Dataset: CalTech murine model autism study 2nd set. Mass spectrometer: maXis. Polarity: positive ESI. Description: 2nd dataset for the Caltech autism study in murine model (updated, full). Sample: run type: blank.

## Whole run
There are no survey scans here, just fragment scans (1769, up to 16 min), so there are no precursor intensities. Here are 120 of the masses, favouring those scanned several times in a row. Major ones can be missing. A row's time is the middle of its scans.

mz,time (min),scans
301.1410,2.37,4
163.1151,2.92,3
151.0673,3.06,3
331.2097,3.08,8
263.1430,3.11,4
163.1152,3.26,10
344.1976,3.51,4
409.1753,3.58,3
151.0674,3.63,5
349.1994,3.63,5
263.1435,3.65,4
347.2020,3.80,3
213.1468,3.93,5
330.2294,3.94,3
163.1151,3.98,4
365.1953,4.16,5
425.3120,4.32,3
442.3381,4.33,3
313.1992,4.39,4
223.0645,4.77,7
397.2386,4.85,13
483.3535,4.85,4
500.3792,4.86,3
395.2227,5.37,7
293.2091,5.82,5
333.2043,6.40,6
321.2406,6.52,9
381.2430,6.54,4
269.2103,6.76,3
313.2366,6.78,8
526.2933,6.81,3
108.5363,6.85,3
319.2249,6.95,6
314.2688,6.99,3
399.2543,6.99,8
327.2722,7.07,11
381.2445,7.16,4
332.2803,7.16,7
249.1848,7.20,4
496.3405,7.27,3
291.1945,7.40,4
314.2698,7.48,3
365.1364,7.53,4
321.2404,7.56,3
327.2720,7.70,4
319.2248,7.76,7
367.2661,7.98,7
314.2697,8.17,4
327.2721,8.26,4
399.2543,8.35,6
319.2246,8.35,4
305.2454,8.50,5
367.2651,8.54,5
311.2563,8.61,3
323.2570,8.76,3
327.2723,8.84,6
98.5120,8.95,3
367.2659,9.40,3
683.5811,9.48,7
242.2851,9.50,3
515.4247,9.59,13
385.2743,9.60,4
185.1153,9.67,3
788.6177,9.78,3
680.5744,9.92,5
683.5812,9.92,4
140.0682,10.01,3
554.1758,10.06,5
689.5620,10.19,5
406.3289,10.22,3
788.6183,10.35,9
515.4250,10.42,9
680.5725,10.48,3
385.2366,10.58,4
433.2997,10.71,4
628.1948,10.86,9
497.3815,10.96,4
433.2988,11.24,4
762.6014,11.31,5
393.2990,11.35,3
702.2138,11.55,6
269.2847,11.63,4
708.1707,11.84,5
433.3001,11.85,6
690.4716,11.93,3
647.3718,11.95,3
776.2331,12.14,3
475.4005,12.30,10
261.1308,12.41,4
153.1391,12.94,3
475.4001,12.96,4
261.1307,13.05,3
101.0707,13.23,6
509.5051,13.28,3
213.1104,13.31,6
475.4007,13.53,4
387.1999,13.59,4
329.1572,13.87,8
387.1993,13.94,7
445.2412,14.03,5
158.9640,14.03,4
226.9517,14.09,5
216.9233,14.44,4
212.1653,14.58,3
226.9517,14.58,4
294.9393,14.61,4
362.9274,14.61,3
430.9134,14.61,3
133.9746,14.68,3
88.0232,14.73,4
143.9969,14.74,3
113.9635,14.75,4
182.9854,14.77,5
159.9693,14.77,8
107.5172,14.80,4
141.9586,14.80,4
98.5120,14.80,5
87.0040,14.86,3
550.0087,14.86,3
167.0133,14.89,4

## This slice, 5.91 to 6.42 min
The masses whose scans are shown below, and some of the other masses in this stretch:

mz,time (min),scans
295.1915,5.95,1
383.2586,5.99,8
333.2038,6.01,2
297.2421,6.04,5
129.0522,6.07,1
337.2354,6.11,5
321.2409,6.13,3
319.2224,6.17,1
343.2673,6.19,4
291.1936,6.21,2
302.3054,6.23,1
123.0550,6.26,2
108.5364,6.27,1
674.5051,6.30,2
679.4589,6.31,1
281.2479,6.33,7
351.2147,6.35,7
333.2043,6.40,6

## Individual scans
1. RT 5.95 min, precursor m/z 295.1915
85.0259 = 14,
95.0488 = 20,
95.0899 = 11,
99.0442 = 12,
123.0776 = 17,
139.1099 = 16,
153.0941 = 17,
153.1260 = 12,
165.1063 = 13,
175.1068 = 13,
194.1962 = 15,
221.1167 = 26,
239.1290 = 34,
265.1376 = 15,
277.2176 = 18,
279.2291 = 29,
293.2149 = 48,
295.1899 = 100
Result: Tentative composition C17H27O4+.

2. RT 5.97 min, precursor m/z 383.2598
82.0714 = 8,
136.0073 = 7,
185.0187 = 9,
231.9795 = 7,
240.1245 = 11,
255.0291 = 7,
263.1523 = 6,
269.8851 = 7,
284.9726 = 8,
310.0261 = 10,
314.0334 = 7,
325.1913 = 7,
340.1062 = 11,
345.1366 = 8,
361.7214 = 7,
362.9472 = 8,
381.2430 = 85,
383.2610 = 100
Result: No formula scored well. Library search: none.

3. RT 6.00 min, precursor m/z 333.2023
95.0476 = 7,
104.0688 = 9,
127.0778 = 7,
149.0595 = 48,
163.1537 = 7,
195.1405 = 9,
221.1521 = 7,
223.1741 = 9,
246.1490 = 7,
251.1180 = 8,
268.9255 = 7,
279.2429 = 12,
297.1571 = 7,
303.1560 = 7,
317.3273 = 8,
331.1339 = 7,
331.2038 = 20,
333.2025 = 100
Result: No formula scored well. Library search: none.

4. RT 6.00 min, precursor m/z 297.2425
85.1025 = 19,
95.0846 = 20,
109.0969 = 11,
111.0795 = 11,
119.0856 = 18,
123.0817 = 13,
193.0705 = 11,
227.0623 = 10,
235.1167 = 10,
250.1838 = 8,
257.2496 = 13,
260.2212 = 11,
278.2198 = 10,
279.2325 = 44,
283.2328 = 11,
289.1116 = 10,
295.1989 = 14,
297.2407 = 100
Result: Composition C18H33O3+; not identified further.

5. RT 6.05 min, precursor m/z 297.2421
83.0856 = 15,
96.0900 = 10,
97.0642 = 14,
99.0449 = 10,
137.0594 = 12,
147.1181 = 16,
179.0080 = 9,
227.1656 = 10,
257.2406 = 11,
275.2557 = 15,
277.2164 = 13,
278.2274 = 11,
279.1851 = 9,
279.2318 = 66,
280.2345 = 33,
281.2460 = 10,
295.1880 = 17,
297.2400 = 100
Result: Losses from the precursor: H2O to 279.2318. By mass alone: 99.0449 C5H7O2+, 83.0856 C6H11+. No formula scored well. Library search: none.

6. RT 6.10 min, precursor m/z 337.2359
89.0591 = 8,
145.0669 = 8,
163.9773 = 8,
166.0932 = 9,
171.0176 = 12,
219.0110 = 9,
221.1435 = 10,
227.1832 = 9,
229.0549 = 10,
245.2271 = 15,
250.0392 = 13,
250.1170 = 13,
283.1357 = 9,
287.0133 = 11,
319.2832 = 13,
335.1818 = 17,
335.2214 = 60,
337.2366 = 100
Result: Tentative composition C18H34NaO4+. Another ion of the same compound would help confirm this.

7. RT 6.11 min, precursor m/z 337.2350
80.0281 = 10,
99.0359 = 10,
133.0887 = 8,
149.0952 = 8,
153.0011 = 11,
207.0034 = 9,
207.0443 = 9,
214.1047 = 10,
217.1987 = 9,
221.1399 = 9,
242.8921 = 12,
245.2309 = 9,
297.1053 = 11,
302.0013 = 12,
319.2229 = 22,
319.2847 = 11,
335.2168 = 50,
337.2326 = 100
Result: Composition C18H34NaO4+; not identified further. Another ion of the same compound would help confirm this.

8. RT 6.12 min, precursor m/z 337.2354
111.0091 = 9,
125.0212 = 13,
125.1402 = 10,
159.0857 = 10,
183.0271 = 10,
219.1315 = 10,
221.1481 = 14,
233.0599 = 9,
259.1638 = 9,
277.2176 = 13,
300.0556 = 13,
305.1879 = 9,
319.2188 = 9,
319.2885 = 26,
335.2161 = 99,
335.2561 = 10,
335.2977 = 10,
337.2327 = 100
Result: Composition C18H34NaO4+; not identified further. Another ion of the same compound would help confirm this.

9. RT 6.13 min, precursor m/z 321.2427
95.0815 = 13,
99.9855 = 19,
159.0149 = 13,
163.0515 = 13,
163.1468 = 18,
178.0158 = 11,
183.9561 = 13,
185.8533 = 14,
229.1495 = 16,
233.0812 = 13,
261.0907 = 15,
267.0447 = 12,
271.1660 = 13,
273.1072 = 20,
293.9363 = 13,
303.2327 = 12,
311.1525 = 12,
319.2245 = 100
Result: Losses from the precursor: H2O to 303.2327. No formula scored well. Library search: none.

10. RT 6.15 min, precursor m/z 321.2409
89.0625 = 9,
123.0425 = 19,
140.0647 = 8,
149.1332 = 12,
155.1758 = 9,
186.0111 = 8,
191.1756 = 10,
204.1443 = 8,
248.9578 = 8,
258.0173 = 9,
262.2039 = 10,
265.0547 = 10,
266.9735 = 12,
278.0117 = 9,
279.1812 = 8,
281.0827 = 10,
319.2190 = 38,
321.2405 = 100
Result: Composition C20H33O3+; not identified further. A better scan would help confirm this.

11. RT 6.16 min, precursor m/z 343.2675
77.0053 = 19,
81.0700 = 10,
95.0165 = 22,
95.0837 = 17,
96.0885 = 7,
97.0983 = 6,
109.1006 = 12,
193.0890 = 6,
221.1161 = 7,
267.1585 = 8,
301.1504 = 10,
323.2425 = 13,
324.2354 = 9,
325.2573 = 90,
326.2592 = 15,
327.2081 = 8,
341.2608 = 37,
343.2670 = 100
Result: Losses from the precursor: H2O to 325.2573. By mass alone: 81.0700 C6H9+. No formula scored well. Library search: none.

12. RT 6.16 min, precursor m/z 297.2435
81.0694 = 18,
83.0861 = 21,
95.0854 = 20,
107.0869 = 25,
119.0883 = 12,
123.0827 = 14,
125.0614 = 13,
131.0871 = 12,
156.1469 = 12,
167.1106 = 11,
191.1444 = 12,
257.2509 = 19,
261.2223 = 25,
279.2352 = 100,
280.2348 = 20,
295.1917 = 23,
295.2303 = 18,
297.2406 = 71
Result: Tentative composition C18H33O3+. A better scan would help confirm this.

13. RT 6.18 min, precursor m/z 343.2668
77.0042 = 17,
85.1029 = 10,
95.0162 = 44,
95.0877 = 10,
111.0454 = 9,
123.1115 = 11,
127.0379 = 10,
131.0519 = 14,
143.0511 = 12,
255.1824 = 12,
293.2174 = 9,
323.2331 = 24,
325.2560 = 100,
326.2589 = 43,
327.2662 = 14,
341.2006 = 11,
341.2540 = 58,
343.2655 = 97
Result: Losses from the precursor: H2O to 325.2560. By mass alone: 111.0454 C6H7O2+. Formula candidates: C20H39O2S+, score 0.14. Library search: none.

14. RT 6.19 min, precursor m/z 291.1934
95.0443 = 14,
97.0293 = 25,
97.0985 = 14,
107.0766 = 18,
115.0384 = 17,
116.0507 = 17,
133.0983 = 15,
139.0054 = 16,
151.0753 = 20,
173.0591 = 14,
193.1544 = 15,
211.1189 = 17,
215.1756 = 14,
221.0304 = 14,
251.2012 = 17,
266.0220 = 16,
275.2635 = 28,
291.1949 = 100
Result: By mass alone: 97.0293 C5H5O2+. No formula scored well. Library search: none.

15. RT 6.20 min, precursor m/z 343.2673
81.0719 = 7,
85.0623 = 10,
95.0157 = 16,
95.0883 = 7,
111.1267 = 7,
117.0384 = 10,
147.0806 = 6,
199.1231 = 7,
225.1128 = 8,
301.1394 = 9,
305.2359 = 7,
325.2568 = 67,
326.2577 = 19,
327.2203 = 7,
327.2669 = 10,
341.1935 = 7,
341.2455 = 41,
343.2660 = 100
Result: Tentative composition C20H39O2S+.

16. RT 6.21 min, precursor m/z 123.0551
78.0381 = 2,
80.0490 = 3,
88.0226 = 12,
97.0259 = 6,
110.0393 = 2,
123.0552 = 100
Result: Tentative composition C6H7N2O+.

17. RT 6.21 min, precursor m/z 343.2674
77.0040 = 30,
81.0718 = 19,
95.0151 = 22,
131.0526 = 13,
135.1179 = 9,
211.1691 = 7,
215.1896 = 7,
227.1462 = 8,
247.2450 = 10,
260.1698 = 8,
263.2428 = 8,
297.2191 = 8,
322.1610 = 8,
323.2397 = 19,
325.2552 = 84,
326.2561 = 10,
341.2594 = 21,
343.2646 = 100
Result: Losses from the precursor: H2O to 325.2552. By mass alone: 135.1179 C10H15+. No formula scored well. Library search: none.

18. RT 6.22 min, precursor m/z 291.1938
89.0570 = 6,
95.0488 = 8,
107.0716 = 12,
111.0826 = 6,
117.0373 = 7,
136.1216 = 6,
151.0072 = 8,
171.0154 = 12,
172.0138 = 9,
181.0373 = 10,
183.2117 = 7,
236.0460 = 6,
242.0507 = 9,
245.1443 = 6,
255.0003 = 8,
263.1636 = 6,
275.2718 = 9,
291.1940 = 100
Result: Tentative composition C16H28NaO3+. Another ion of the same compound would help confirm this.

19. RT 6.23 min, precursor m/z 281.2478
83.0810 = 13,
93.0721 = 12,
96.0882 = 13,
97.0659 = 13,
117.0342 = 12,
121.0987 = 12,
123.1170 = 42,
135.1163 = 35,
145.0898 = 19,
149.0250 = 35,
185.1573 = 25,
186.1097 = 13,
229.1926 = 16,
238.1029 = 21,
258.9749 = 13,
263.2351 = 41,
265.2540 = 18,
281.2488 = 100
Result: Composition C18H33O2+; not identified further. Some main peaks are unassigned, so the spectrum may be mixed.

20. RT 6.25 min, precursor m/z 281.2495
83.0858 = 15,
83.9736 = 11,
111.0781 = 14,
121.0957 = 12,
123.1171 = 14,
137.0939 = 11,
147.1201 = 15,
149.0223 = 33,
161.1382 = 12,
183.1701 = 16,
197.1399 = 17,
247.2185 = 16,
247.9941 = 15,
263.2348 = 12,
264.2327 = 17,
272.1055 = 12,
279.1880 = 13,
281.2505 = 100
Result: Composition C18H33O2+; not identified further. A better scan would help confirm this. Some main peaks are unassigned, so the spectrum may be mixed.

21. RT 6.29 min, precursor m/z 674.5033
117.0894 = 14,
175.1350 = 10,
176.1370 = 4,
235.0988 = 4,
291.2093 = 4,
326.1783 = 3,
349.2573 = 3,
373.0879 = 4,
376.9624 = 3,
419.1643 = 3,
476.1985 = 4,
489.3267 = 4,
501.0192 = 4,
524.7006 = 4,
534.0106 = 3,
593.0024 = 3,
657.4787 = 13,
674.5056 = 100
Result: Losses from the precursor: NH3 to 657.4787. No formula scored well. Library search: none.

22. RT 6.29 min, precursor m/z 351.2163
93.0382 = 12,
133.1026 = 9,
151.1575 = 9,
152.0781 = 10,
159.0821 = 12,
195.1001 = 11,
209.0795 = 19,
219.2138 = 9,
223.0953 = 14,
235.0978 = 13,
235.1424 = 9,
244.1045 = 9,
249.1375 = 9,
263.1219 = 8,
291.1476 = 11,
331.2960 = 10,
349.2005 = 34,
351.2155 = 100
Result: Tentative composition C20H31O5+.

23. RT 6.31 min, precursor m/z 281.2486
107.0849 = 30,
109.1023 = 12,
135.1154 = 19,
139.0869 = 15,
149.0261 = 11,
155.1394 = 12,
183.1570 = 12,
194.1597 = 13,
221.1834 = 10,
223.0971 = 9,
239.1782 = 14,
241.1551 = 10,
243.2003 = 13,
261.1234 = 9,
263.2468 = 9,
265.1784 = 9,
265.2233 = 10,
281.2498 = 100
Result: Tentative composition C18H33O2+.

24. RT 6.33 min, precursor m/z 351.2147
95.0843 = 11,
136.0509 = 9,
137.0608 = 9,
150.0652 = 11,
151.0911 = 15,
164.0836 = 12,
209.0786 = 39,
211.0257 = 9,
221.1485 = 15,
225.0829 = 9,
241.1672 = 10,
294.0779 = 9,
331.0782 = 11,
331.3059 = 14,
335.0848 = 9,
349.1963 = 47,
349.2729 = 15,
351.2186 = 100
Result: Tentative composition C20H31O5+. A better scan would help confirm this. Some main peaks are unassigned, so the spectrum may be mixed.

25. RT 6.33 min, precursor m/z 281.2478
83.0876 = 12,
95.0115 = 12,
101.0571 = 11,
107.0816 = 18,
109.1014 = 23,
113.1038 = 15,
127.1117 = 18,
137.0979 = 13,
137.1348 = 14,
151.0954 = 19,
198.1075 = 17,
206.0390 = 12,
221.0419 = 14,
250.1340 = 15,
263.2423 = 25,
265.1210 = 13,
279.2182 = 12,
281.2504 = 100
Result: Tentative composition C18H33O2+. Some main peaks are unassigned, so the spectrum may be mixed.

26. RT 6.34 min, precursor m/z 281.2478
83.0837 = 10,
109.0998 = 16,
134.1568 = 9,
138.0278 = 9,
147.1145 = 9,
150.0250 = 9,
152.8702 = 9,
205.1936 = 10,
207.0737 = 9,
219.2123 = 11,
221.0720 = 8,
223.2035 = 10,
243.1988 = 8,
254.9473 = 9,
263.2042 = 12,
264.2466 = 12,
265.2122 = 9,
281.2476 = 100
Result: Tentative composition C18H33O2+.

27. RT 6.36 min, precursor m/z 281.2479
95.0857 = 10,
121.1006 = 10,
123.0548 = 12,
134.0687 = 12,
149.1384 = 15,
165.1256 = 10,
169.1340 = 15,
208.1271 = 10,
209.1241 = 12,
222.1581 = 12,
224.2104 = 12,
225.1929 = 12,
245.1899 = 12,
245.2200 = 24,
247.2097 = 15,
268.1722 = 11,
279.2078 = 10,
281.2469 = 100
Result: Tentative composition C18H33O2+. Some main peaks are unassigned, so the spectrum may be mixed.

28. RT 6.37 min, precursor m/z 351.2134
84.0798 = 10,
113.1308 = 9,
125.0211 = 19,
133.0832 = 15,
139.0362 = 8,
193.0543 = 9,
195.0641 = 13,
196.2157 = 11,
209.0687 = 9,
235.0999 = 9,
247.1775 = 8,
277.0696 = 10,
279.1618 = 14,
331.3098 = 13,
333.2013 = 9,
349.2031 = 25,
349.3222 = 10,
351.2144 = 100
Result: Losses from the precursor: H2O to 333.2013. By mass alone: 84.0798 C5H10N+. Commonly read as 84.0798 (lysine or pipecolate immonium), though other structures fit. No formula scored well. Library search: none.

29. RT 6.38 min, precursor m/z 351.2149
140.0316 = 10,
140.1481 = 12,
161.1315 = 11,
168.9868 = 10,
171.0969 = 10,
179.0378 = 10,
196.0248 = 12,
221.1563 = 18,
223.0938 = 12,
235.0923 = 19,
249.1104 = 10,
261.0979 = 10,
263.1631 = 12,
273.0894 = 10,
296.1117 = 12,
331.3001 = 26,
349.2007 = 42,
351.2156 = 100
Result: Tentative composition C20H31O5+. A better scan would help confirm this.

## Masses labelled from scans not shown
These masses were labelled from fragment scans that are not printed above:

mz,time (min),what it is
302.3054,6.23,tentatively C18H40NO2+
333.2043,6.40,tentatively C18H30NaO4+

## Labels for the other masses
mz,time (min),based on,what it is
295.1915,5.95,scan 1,tentatively C17H27O4+
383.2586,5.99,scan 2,unlabelled
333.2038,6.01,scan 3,unlabelled
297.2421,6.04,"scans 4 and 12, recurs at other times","probably C18H33O3+ (perhaps background, or a peak's tail)"
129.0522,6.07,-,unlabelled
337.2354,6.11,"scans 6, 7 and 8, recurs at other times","tentatively C18H34NaO4+ (perhaps background, or a peak's tail)"
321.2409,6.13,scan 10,probably C20H33O3+
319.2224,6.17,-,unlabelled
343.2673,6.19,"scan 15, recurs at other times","tentatively C20H39O2S+ (perhaps background, or a peak's tail)"
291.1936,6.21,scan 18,tentatively C16H28NaO3+
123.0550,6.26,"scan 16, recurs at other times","tentatively C6H7N2O+ (perhaps background, or a peak's tail)"
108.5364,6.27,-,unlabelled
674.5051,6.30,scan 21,unlabelled
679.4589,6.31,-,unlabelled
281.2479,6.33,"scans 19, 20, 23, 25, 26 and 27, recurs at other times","probably C18H33O2+ (the spectrum may be mixed) (perhaps background, or a peak's tail)"
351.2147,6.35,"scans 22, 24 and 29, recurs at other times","tentatively C20H31O5+ (perhaps background, or a peak's tail)"